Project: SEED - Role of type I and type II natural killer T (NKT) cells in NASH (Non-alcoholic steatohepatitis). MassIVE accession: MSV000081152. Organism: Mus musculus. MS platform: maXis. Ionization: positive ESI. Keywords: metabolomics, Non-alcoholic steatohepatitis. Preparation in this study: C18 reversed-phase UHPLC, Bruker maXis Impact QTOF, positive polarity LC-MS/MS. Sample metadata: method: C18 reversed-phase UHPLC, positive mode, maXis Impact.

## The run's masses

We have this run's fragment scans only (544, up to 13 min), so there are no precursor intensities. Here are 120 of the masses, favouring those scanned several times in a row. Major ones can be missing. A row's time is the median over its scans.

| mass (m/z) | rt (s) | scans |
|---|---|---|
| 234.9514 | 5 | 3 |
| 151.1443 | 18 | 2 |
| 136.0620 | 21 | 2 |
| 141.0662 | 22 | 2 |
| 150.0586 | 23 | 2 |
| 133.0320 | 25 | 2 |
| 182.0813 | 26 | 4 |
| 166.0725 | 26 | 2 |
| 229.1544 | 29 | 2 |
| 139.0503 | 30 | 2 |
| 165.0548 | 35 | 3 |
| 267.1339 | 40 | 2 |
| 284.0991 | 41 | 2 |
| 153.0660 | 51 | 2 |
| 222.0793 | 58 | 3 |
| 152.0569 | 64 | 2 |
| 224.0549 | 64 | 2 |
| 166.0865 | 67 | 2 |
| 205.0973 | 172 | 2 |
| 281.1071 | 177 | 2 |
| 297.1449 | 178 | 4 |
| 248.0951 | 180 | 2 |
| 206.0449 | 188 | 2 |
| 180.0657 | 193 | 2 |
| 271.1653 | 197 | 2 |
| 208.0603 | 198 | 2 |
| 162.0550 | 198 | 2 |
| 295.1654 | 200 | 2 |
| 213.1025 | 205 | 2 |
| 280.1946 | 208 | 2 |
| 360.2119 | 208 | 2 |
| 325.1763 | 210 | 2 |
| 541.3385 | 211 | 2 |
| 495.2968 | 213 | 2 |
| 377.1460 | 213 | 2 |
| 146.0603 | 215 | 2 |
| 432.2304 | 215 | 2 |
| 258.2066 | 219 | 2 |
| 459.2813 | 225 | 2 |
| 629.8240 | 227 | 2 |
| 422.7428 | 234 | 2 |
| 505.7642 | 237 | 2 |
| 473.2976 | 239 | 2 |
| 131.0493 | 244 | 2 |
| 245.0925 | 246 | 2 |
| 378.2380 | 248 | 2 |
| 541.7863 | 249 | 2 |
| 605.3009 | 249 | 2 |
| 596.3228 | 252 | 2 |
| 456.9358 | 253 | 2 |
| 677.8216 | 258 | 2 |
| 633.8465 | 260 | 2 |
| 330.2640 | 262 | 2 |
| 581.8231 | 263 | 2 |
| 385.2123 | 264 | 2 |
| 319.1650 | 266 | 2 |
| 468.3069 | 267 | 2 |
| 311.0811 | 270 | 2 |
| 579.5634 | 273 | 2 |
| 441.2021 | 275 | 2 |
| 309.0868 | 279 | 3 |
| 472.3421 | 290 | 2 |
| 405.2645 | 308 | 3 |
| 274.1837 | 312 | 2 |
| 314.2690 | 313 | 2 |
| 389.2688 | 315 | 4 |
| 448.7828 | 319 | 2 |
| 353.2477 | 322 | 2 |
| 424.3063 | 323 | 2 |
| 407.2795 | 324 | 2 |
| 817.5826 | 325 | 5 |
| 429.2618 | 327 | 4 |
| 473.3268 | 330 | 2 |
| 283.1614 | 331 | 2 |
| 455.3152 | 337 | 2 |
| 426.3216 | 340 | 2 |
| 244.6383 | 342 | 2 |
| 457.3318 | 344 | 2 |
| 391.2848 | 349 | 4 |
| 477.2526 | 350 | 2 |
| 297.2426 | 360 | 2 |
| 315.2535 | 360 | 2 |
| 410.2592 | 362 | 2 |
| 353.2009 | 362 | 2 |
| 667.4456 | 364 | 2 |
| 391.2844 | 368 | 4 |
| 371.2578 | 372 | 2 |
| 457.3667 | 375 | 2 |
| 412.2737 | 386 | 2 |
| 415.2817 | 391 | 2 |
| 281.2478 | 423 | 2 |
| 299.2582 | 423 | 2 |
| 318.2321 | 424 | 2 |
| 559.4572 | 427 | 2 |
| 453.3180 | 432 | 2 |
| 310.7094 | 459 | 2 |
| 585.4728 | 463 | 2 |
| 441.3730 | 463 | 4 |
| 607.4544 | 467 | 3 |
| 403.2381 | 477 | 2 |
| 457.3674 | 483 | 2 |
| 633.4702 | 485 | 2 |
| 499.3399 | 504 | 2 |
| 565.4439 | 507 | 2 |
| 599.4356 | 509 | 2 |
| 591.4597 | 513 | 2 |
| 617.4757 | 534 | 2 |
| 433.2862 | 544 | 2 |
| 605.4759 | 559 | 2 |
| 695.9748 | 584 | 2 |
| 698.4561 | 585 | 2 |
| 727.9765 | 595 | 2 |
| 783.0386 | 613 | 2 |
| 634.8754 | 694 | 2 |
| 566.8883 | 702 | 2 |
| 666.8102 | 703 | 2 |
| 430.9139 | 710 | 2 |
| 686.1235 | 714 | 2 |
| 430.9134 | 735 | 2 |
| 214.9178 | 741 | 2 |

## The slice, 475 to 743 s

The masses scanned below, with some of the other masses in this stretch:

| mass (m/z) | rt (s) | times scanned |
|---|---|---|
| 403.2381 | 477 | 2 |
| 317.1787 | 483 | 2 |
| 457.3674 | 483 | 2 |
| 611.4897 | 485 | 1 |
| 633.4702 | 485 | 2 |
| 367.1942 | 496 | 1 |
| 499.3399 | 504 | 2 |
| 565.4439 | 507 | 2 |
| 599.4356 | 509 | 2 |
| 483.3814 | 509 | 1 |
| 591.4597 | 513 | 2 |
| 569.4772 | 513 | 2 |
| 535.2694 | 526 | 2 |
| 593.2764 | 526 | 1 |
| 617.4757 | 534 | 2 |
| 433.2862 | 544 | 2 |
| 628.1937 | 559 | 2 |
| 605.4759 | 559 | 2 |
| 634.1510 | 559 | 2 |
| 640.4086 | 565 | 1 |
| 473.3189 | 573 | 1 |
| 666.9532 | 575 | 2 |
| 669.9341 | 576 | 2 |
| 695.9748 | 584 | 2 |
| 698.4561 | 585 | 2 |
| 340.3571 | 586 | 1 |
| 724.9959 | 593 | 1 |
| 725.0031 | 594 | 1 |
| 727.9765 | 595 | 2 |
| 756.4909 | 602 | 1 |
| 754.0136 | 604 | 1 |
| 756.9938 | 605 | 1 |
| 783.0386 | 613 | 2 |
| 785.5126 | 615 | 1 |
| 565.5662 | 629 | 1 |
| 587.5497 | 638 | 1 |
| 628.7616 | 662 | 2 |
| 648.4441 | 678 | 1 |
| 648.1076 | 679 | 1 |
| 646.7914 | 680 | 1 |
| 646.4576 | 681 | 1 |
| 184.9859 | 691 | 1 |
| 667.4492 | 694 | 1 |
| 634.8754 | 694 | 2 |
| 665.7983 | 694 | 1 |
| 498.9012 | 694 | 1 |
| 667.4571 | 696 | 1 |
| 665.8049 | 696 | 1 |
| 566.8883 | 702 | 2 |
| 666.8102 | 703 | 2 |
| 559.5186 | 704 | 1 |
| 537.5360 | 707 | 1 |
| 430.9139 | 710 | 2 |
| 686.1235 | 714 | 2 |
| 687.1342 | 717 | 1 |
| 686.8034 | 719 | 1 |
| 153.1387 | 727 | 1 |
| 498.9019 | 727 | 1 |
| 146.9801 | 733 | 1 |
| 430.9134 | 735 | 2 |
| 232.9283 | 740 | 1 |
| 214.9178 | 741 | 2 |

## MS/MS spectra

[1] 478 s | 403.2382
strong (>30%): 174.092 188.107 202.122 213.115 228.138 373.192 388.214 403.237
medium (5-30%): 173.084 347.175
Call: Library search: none. Ranked ion formulas (unconfirmed): C26H31N2O2+, score 0.82. Mass differences fit C4H8 to 347.175.

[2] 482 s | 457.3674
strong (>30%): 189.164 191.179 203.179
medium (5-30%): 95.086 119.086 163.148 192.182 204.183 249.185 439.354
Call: Tentatively Oleanolic acid, CC1(C)CCC2(C(=O)O)CCC3(C)C(=CCC4C5(C)CCC(O)C(C)(C)C5CCC43C)C2C1 or a related isomer (C30H48O3, [M+H]+). Likely class: Prenol lipids.
Ranked candidates for C30H48O3 [M+H]+: Oleanolic acid, CC1(C)CCC2(C(=O)O)CCC3(C)C(=CCC4C5(C)CCC(O)C(C)(C)C5CCC43C)C2C1, p=0.21; Ursolic acid, CC1CCC2(C(=O)O)CCC3(C)C(=CCC4C5(C)CCC(O)C(C)(C)C5CCC43C)C2C1C, p=0.12; Katonic acid, CC1(C(=O)O)CCC2(C)CCC3(C)C(=CCC4C5(C)CCC(O)C(C)(C)C5CCC43C)C2C1, p=0.07; Ursolic acid (Malol), CC1CC(C(=O)O)C2CCC3(C)C(=CCC4C5(C)CCC(O)C(C)(C)C5CCC43C)C2C1C, p=0.05; Oleanolic Acid (Caryophyllin), CC1(C)CC(C(=O)O)C2CCC3(C)C(=CCC4C5(C)CCC(O)C(C)(C)C5CCC43C)C2C1, p=0.05; something else, p=0.50

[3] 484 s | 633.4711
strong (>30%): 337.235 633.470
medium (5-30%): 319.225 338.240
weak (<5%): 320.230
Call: C36H66NaO7+; most likely C36H66O7 as [M+Na]+. No structure assigned.
Ranked candidates for C36H66O7 [M+Na]+: CCCCCC=CCC(O)C(O)CCCCCCCC(=O)OC(CCCCCCCC(=O)O)C(O)CC=CCCCCC (in silico), p=0.06; CCCCCC=CCC(O)C(O)CCCCCCCC(=O)OC(CC=CCCCCC)C(O)CCCCCCCC(=O)O (in silico), p=0.03; CCCCCCC(O)CC=CCCCCCCC(O)C(=O)OC(CCCCCCC=CCC(O)CCCCCC)C(=O)O (in silico), p=0.03; something else, p=0.88

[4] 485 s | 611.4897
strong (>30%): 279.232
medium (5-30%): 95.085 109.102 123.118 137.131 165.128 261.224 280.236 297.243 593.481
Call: Comes out with scan 3, and the two masses fit one molecule, C36H66O7, as [M+Na]+ there and [M+H]+ here. So this ion is probably C36H67O7+.

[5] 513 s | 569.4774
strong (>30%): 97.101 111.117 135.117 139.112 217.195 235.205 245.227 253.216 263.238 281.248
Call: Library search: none. Ranked ion formulas (unconfirmed): C34H65O6+, score 0.87. The first would be C34H64O6 as [M+H]+. Low-mass fragments fit 139.112 C9H15O+, 135.117 C10H15+, 111.117 C8H15+, 97.101 C7H13+.

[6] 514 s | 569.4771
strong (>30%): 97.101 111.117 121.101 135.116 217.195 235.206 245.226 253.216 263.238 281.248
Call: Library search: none. Ranked ion formulas (unconfirmed): C34H65O6+, score 0.70. The first would be C34H64O6 as [M+H]+. Low-mass fragments fit 121.101 C9H13+, 111.117 C8H15+, 97.101 C7H13+.

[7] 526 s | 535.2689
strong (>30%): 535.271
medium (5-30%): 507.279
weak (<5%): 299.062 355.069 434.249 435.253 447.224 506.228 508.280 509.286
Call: Reads as siloxane background ion. This scan alone may not settle the call.

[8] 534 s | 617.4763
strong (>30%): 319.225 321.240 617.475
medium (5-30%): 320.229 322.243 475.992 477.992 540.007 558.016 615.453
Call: C36H66NaO6+; most likely C36H66O6 as [M+Na]+. No structure assigned. This scan alone may not settle the call.

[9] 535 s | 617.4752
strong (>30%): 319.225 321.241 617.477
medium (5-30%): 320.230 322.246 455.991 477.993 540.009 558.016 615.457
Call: Tentative composition C36H66NaO6+. This scan alone may not settle the call.

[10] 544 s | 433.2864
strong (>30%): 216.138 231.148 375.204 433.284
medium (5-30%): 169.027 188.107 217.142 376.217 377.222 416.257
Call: Tentative composition C28H37N2O2+. This scan alone may not settle the call.

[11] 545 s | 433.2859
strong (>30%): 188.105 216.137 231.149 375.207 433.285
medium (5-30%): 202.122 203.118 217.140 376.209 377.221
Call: Tentative composition C28H37N2O2+. This scan alone may not settle the call.

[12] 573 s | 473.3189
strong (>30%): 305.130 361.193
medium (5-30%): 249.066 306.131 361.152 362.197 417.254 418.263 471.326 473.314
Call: C29H46O3P+; most likely C29H45O3P as [M+H]+. No structure assigned. Likely class: Benzene and substituted derivatives.
Ranked candidates for C29H45O3P [M+H]+: CC(C)(C)c1ccc(OP(C)(=O)Oc2ccc(C(C)(C)C)cc2C(C)(C)C)c(C(C)(C)C)c1, p=0.25; bis(2,4-ditert-butylphenyl) methyl phosphite, COP(Oc1ccc(C(C)(C)C)cc1C(C)(C)C)Oc1ccc(C(C)(C)C)cc1C(C)(C)C, p=0.14; Cc1cc(C(C)(C)C)c(OP(O)Oc2ccc(C(C)(C)C)cc2C(C)(C)C)c(C(C)(C)C)c1, p=0.11; something else, p=0.50

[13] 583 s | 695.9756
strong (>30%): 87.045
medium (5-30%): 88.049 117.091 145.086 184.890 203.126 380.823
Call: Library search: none. No confident formula. Low-mass fragments fit 117.091 C6H13O2+, 87.045 C4H7O2+.

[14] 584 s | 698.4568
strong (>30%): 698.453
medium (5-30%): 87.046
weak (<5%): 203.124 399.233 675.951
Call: Reads as siloxane background ion. This scan alone may not settle the call.

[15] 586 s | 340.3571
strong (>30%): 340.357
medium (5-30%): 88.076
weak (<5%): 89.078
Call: Tentative composition C22H46NO+.

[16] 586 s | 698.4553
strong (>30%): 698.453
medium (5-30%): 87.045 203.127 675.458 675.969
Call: Reads as siloxane background ion. This scan alone may not settle the call.

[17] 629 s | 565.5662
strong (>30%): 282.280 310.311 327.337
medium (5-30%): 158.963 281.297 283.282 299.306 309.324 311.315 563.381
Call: Tentative composition C36H73N2O2+. The call may need more than this one scan.
Ranked candidates for C36H72N2O2 [M+H]+: N-[2-(hexadecanoylamino)ethyl]octadecanamide, CCCCCCCCCCCCCCCCCC(=O)NCCNC(=O)CCCCCCCCCCCCCCC, p=0.11; CCCCCCCCCCCCCCCC(=O)NCCN(CC)C(=O)CCCCCCCCCCCCCCC (in silico), p=0.05; something else, p=0.84

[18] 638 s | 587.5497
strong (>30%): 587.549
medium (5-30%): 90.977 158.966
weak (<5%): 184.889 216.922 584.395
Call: Reads as inorganic or metal-containing ion.

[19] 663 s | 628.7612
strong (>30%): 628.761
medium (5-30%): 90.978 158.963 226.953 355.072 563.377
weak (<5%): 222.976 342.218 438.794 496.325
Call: Reads as inorganic or metal-containing ion.

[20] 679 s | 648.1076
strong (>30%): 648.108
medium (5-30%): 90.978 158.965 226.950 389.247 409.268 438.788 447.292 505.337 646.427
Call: Reads as inorganic or metal-containing ion. This scan alone may not settle the call.

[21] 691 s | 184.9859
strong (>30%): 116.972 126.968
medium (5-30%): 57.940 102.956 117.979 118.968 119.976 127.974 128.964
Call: Reads as inorganic or metal-containing ion.

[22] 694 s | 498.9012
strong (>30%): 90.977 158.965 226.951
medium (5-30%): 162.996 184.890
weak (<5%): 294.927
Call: Reads as salt cluster ion.

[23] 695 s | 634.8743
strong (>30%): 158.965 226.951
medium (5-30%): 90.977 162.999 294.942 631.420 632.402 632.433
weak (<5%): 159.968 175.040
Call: Reads as salt cluster ion.

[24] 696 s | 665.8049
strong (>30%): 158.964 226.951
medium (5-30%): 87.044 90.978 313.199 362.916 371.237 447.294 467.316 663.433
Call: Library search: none. No confident formula. Low-mass fragments fit 87.044 C4H7O2+.

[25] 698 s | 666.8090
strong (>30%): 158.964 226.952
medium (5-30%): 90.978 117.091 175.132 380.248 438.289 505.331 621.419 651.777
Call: Reads as inorganic or metal-containing ion.

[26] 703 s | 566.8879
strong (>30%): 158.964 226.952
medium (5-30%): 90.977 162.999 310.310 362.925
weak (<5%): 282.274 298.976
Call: Reads as salt cluster ion.

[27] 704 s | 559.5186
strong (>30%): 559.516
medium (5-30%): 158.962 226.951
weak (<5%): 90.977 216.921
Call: Ion formula C34H68N2NaO2+; adduct and structure open. Another ion of the same compound would help confirm this.

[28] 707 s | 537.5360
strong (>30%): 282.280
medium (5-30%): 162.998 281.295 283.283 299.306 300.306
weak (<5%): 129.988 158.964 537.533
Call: Tentatively N-[2-(hexadecanoylamino)ethyl]hexadecanamide, CCCCCCCCCCCCCCCC(=O)NCCNC(=O)CCCCCCCCCCCCCCC or a related isomer (C34H68N2O2, [M+H]+). Likely class: Fatty Acyls.

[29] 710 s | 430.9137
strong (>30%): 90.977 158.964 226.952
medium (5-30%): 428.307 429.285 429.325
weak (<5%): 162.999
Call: Reads as salt cluster ion.

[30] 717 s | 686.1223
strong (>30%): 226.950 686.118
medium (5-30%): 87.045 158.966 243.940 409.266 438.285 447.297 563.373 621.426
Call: Reads as inorganic or metal-containing ion. This scan alone may not settle the call.

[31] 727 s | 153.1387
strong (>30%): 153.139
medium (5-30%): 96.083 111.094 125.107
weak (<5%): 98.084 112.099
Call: Ion formula C9H17N2+; adduct and structure open.

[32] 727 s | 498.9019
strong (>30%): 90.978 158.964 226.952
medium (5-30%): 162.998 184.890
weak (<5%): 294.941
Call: Reads as salt cluster ion.

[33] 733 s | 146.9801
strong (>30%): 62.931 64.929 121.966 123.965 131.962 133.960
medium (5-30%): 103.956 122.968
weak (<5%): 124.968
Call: Reads as inorganic or metal-containing ion.

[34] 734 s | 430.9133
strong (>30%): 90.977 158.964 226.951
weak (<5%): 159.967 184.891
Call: Reads as salt cluster ion.

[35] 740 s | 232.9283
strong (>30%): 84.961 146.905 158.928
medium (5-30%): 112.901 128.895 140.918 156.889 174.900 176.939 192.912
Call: Reads as inorganic or metal-containing ion.

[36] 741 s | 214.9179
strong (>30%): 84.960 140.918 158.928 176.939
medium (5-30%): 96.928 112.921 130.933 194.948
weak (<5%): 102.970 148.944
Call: Reads as inorganic or metal-containing ion.

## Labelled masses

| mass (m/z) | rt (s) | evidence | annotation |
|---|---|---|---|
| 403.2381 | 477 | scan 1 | unlabelled |
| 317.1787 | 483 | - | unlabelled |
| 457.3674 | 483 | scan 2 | tentatively Oleanolic acid or an isomer, C30H48O3 [M+H]+ |
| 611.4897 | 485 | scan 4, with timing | probably [M+H]+ of the molecule that gives 633.4702 (C36H66O7) |
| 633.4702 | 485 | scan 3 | probably C36H66O7 [M+Na]+ |
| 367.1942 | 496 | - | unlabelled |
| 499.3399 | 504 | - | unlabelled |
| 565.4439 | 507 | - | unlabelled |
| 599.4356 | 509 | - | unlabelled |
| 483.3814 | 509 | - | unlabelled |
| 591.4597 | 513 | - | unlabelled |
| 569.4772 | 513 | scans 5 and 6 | unlabelled |
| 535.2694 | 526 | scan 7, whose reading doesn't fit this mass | unlabelled |
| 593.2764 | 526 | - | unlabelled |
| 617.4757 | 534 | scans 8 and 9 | probably C36H66O6 [M+Na]+ |
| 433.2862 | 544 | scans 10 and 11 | tentatively C28H37N2O2+ |
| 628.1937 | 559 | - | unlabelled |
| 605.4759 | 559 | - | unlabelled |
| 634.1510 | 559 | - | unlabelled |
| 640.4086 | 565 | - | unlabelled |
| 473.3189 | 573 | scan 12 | probably C29H45O3P [M+H]+ |
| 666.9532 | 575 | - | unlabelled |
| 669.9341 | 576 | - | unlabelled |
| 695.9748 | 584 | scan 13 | unlabelled |
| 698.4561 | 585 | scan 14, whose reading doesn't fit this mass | unlabelled |
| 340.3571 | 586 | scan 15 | tentatively C22H46NO+ |
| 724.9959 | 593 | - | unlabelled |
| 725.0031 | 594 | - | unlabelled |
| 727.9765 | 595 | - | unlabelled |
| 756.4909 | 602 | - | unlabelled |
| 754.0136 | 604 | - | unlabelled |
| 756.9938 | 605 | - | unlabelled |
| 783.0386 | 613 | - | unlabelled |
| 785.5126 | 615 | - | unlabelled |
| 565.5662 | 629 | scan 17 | tentatively C36H73N2O2+ |
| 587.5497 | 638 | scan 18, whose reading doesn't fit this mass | unlabelled |
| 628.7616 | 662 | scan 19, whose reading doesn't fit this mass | unlabelled |
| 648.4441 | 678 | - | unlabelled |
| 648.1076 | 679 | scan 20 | probably an inorganic or metal-containing ion |
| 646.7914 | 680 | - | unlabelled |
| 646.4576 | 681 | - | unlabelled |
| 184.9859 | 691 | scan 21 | probably an inorganic or metal-containing ion |
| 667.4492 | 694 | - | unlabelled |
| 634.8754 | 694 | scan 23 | probably a salt cluster ion |
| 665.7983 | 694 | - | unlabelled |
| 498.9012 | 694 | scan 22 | probably a salt cluster ion |
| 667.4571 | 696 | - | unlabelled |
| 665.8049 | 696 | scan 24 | unlabelled |
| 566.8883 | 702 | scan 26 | probably a salt cluster ion |
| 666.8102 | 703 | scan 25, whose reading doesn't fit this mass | unlabelled |
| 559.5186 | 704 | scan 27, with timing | probably [M+Na]+ of the molecule that gives 537.5360 (tentatively N-[2-(hexadecanoylamino)ethyl]hexadecanamide or an isomer), usually a lab contaminant |
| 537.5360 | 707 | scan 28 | tentatively N-[2-(hexadecanoylamino)ethyl]hexadecanamide or an isomer, C34H68N2O2 [M+H]+, usually a lab contaminant |
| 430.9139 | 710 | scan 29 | probably a salt cluster ion |
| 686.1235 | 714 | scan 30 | probably an inorganic or metal-containing ion |
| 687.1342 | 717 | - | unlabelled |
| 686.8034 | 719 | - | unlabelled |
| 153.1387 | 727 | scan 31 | C9H17N2+ |
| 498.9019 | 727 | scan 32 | probably a salt cluster ion |
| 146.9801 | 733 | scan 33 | probably an inorganic or metal-containing ion |
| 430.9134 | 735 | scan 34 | probably a salt cluster ion |
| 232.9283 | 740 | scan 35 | probably an inorganic or metal-containing ion |
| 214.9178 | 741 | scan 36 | probably an inorganic or metal-containing ion |

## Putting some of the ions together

- At 485 s, 2 masses probably come from one molecule, C36H66O7: 633.4702 [M+Na]+ and 611.4897 [M+H]+.
- At 707 s, 2 masses probably come from one molecule, tentatively N-[2-(hexadecanoylamino)ethyl]hexadecanamide or an isomer (C34H68N2O2), usually a lab contaminant: 537.5360 [M+H]+ and 559.5186 [M+Na]+.